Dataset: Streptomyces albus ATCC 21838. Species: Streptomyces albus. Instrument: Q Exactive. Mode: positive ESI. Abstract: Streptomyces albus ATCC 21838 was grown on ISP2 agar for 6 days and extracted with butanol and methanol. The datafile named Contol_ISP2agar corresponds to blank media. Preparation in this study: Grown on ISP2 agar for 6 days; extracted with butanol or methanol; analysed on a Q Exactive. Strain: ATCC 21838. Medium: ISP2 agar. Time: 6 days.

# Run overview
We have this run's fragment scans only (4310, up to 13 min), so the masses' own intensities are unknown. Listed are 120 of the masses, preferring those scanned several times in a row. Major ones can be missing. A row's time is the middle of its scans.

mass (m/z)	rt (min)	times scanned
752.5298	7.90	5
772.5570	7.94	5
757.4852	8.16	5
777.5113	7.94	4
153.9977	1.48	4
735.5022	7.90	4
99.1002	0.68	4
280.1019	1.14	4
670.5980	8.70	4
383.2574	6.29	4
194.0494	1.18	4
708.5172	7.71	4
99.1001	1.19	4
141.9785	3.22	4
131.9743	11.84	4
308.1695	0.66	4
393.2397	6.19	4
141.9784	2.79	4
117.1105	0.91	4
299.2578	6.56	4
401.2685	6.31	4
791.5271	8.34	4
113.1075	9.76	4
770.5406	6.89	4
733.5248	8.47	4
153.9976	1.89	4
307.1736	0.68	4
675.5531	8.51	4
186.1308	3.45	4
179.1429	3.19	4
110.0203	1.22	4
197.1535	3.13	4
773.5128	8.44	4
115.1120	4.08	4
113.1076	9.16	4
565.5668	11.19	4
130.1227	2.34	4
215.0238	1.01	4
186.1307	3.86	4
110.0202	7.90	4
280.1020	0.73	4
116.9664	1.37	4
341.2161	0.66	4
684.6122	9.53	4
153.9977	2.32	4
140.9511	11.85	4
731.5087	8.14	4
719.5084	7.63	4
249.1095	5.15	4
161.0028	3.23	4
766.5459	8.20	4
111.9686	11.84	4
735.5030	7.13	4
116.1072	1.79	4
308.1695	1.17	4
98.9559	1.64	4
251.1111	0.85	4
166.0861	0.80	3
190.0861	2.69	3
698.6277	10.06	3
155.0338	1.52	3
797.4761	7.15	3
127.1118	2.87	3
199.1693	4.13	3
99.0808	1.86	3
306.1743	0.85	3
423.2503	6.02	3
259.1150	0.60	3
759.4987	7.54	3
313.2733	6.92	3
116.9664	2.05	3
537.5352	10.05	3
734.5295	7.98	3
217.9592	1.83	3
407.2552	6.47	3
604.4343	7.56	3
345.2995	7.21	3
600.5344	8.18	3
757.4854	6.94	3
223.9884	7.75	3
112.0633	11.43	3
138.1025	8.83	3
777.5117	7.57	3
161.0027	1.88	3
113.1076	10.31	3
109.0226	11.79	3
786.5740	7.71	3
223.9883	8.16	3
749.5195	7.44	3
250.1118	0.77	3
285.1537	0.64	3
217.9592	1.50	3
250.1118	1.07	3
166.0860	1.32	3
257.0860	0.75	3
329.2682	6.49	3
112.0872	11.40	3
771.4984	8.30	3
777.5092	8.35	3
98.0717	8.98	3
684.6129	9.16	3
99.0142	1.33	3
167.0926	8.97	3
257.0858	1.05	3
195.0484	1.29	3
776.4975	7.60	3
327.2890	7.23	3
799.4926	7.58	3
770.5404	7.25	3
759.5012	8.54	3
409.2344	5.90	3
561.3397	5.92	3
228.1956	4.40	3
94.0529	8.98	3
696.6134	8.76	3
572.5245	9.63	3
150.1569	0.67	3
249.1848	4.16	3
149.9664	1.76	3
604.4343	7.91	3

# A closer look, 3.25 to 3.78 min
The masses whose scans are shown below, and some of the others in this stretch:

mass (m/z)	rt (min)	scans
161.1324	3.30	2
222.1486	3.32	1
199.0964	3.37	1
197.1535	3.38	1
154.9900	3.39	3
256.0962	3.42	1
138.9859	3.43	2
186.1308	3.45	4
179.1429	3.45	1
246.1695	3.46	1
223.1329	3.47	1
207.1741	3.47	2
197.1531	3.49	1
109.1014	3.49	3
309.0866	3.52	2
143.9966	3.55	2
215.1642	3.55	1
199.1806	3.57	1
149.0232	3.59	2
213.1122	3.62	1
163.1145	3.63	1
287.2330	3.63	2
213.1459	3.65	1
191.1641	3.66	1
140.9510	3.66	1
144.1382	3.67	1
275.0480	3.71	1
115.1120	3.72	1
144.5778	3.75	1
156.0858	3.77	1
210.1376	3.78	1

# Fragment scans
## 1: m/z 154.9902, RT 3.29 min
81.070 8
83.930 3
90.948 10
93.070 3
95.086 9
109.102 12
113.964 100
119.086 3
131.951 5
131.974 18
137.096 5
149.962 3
Probably not a sample metabolite as such: iron adduct ion, FeC4H7N2O+. Confidence 0.92.

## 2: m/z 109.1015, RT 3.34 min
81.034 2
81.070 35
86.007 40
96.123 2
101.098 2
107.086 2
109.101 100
Best ion formula, uncertain: C8H13+. This scan alone may not settle the call.

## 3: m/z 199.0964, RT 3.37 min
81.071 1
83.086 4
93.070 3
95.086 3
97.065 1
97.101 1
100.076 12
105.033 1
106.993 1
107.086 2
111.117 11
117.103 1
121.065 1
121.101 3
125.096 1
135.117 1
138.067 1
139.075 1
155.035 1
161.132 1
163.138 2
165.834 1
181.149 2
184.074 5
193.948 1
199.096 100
Small ions: 155.035 C7H7O4+, 125.096 C8H13O+, 121.101 C9H13+, 121.065 C8H9O+, 111.117 C8H15+, 107.086 C8H11+, 97.101 C7H13+, 97.065 C6H9O+, 95.086 C7H11+, 93.070 C7H9+, 83.086 C6H11+, 81.071 C6H9+. Formula: undetermined. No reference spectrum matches.

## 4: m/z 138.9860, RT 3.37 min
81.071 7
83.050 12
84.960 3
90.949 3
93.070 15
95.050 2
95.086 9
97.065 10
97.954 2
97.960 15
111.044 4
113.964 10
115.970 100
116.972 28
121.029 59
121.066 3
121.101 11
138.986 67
Formula: undetermined. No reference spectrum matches.

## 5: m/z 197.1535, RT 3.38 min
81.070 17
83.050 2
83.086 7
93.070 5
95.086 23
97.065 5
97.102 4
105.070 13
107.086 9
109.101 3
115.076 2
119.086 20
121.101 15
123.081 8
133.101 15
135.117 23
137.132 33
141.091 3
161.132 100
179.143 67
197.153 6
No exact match. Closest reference: 10-Hydroxydecanoic acid, O=C(O)CCCCCCCCCO ([M+H-H2O]+ 171.1380), shifted by +26.0157 (+C2H2). That gives C12H21O2+. Likely change: C2H2 more (two carbons and a double bond). The formula is firmer than the structure.
Peak formulas, by exact mass: 81.070 C6H9+; 83.050 C5H7O+; 83.086 C6H11+; 93.070 C7H9+; 95.086 C7H11+; 97.065 C6H9O+; 97.102 C7H13+; 105.070 C8H9+; 107.086 C8H11+ loss of C4H10O2; 109.101 C8H13+ loss of C4H8O2; 115.076 C6H11O2+ loss of C6H10; 119.086 C9H11+; 121.101 C9H13+ loss of C3H8O2; 123.081 C8H11O+ loss of C4H10O; 133.101 C10H13+; 135.117 C10H15+ loss of C2H6O2; 137.132 C10H17+ loss of C2H4O2; 141.091 C8H13O2+ loss of C4H8; 161.132 C12H17+ loss of 2 H2O; 179.143 C12H19O+ loss of H2O; 197.153 C12H21O2+ (precursor)

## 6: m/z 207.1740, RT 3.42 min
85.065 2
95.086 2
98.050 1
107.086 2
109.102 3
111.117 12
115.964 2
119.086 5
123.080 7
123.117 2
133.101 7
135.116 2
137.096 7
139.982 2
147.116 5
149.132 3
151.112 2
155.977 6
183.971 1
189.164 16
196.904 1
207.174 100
C14H23O+; most likely C14H22O as [M+H]+. No structure assigned. Confidence 0.74.
Peak formulas, by exact mass: 85.065 C5H9O+; 95.086 C7H11+; 107.086 C8H11+; 109.102 C8H13+ loss of C6H10O; 111.117 C8H15+ loss of C6H8O; 119.086 C9H11+ loss of C5H12O; 123.080 C8H11O+ loss of C6H12; 123.117 C9H15+ loss of C5H8O; 133.101 C10H13+ loss of C4H10O; 135.116 C10H15+ loss of C4H8O; 137.096 C9H13O+ loss of C5H10; 147.116 C11H15+ loss of C3H8O; 149.132 C11H17+ loss of C3H6O; 151.112 C10H15O+ loss of C4H8; 189.164 C14H21+ loss of H2O; 207.174 C14H23O+ (precursor)

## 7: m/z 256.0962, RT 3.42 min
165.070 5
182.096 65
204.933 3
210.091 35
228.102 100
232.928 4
C15H14NO3+; most likely C15H13NO3 as [M+H]+. No structure assigned. Confidence 0.80.
Structure candidates for C15H13NO3 [M+H]+, most likely first: O=Cc1ccc2n1C(Cc1ccccc1)C(=O)OC2 (0.31); not listed (0.69)
Peak formulas, by exact mass: 165.070 C13H9+ loss of C2H5NO3; 182.096 C13H12N+ loss of C2H2O3; 210.091 C14H12NO+ loss of CH2O2; 228.102 C14H14NO2+ loss of CO

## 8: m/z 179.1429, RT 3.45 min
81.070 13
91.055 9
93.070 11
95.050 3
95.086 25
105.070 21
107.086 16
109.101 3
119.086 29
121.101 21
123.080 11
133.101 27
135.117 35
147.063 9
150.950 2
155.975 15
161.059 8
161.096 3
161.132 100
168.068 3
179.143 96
Composition C12H19O+; not identified further. Confidence 1.00.
Peak formulas, by exact mass: 81.070 C6H9+ loss of C6H10O; 91.055 C7H7+ loss of C5H12O; 93.070 C7H9+ loss of C5H10O; 95.086 C7H11+ loss of C5H8O; 105.070 C8H9+ loss of C4H10O; 107.086 C8H11+ loss of C4H8O; 119.086 C9H11+ loss of C3H8O; 121.101 C9H13+ loss of C3H6O; 123.080 C8H11O+ loss of C4H8; 133.101 C10H13+ loss of C2H6O; 135.117 C10H15+ loss of C2H4O; 161.132 C12H17+ loss of H2O; 179.143 C12H19O+ (precursor)

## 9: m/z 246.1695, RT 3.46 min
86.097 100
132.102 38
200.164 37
Composition C12H24NO4+; not identified further. Confidence 1.00. Class: Carboxylic acids and derivatives.
Peak formulas, by exact mass: 86.097 C5H12N+; 132.102 C6H14NO2+; 200.164 C11H22NO2+ loss of CH2O2

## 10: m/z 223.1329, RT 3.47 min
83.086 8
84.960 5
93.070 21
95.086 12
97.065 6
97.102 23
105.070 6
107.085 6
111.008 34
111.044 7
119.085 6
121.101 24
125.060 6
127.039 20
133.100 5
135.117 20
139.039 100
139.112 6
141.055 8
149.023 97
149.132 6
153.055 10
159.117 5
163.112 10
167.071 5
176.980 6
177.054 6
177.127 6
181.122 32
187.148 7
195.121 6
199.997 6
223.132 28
Composition C13H19O3+; not identified further. Confidence 0.92.
Peak formulas, by exact mass: 83.086 C6H11+; 93.070 C7H9+; 95.086 C7H11+; 97.065 C6H9O+; 97.102 C7H13+; 105.070 C8H9+; 107.085 C8H11+; 111.008 C5H3O3+; 111.044 C6H7O2+; 119.085 C9H11+; 121.101 C9H13+; 125.060 C7H9O2+ loss of C6H10O; 127.039 C6H7O3+ loss of C7H12; 135.117 C10H15+ loss of C3H4O3; 139.039 C7H7O3+ loss of C6H12; 139.112 C9H15O+ loss of C4H4O2; 141.055 C7H9O3+ loss of C6H10; 149.132 C11H17+ loss of C2H2O3; 153.055 C8H9O3+ loss of C5H10; 159.117 C12H15+ loss of CH2O2 + H2O; 163.112 C11H15O+ loss of C2H4O2; 167.071 C9H11O3+ loss of C4H8; 181.122 C11H17O2+ loss of C2H2O; 223.132 C13H19O3+ (precursor)

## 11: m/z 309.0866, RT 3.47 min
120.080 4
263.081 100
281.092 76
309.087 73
[M+H]+ of C17H12N2O4, probably Flazin, O=C(O)c1cc2c([nH]c3ccccc32)c(-c2ccc(CO)o2)n1. Confidence 0.76.
Structure candidates for C17H12N2O4 [M+H]+, most likely first: Flazin, O=C(O)c1cc2c([nH]c3ccccc32)c(-c2ccc(CO)o2)n1 (0.76); not listed (0.24)
Peak formulas, by exact mass: 263.081 C16H11N2O2+ loss of CH2O2; 281.092 C16H13N2O3+ loss of CO; 309.087 C17H13N2O4+ (precursor)

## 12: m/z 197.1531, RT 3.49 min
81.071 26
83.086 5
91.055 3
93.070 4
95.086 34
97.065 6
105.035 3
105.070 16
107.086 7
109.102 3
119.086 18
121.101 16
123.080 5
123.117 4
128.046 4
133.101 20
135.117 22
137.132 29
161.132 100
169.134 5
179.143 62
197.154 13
Composition C12H21O2+; not identified further. Confidence 1.00.
Peak formulas, by exact mass: 81.071 C6H9+; 83.086 C6H11+; 93.070 C7H9+; 95.086 C7H11+; 97.065 C6H9O+; 105.070 C8H9+; 107.086 C8H11+ loss of C4H10O2; 119.086 C9H11+; 121.101 C9H13+ loss of C3H8O2; 123.080 C8H11O+ loss of C4H10O; 133.101 C10H13+; 135.117 C10H15+ loss of C2H6O2; 137.132 C10H17+ loss of C2H4O2; 161.132 C12H17+ loss of 2 H2O; 179.143 C12H19O+ loss of H2O; 197.154 C12H21O2+ (precursor)

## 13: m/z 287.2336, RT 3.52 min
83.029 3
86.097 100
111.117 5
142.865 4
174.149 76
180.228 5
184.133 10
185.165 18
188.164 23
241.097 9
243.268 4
C15H31N2O3+; most likely C15H30N2O3 as [M+H]+. No structure assigned. Confidence 0.97. Class: Carboxylic acids and derivatives.
Peak formulas, by exact mass: 86.097 C5H12N+; 111.117 C8H15+; 174.149 C9H20NO2+; 184.133 C10H18NO2+; 185.165 C10H21N2O+; 188.164 C10H22NO2+ loss of C5H9NO

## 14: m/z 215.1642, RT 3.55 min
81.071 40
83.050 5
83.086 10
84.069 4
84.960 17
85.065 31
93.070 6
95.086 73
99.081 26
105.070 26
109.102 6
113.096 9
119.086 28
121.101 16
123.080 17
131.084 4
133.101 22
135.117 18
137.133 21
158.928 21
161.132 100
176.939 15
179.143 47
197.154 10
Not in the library, but it fragments like 10-Hydroxydecanoic acid (O=C(O)CCCCCCCCCO) offset by +26.0157 = +C2H2. Ion C12H23O3+, neutral C12H22O3. Probably C2H2 more (two carbons and a double bond); the site is not known. The formula is firmer than the structure.
Peak formulas, by exact mass: 81.071 C6H9+; 83.050 C5H7O+; 83.086 C6H11+; 85.065 C5H9O+; 93.070 C7H9+; 95.086 C7H11+; 99.081 C6H11O+; 105.070 C8H9+; 109.102 C8H13+; 113.096 C7H13O+; 119.086 C9H11+; 121.101 C9H13+; 133.101 C10H13+; 135.117 C10H15+; 137.133 C10H17+ loss of C2H6O3; 161.132 C12H17+ loss of 3 H2O; 179.143 C12H19O+ loss of 2 H2O

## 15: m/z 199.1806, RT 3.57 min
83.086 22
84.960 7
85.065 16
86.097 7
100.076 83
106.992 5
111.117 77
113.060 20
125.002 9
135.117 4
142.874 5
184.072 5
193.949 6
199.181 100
Candidate ion formulas, none certain: C11H23N2O+, score 0.88. If right, neutral C11H22N2O, [M+H]+. Under C11H23N2O+: fragment formulas: 135.117 C10H15+, 111.117 C8H15+, 100.076 C5H10NO+, 86.097 C5H12N+, 85.065 C5H9O+, 83.086 C6H11+. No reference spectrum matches.

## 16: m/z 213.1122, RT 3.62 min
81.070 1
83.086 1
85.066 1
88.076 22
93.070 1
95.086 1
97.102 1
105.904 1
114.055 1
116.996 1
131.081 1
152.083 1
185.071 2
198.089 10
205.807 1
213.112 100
Best ion formula, uncertain: C11H17O4+. This spectrum alone may not be enough to confirm it.

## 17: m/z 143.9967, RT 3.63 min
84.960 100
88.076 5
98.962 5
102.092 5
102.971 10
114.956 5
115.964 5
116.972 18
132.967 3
Reads as inorganic or metal-containing ion. Confidence 0.80.

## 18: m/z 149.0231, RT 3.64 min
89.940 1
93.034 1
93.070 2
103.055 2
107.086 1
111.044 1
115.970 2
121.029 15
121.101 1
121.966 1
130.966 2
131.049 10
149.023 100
Composition C8H5O3+; not identified further.

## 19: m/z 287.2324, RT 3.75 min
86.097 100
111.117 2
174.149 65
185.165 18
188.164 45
C15H31N2O3+; most likely C15H30N2O3 as [M+H]+. No structure assigned. Confidence 0.99. Class: Carboxylic acids and derivatives.
Peak formulas, by exact mass: 86.097 C5H12N+; 174.149 C9H20NO2+; 185.165 C10H21N2O+; 188.164 C10H22NO2+ loss of C5H9NO

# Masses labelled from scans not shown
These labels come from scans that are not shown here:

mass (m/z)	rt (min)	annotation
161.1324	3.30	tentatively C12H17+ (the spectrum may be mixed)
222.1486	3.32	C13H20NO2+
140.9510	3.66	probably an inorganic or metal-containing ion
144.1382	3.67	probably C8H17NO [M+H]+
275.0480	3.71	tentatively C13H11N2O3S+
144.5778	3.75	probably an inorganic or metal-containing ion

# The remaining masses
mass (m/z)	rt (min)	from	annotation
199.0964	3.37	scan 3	not assigned
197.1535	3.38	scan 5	C12H21O2+
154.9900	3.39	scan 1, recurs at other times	probably an iron adduct ion (perhaps background, or a peak's tail)
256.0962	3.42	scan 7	probably C15H13NO3 [M+H]+
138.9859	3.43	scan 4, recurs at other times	not assigned (perhaps background, or a peak's tail)
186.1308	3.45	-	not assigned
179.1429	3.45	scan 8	C12H19O+
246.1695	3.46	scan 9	C12H24NO4+
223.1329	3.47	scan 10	C13H19O3+
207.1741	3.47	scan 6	probably C14H22O [M+H]+
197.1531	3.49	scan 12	C12H21O2+
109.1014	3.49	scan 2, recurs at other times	tentatively C8H13+ (perhaps background, or a peak's tail)
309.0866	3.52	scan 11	likely Flazin, C17H12N2O4 [M+H]+
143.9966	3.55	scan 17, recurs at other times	probably an inorganic or metal-containing ion (perhaps background, or a peak's tail)
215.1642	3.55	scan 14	C12H23O3+
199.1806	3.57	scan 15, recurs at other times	not assigned (perhaps background, or a peak's tail)
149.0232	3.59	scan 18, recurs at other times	probably C8H5O3+ (perhaps background, or a peak's tail)
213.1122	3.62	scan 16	tentatively C11H17O4+
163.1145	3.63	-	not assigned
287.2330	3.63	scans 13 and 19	probably C15H30N2O3 [M+H]+
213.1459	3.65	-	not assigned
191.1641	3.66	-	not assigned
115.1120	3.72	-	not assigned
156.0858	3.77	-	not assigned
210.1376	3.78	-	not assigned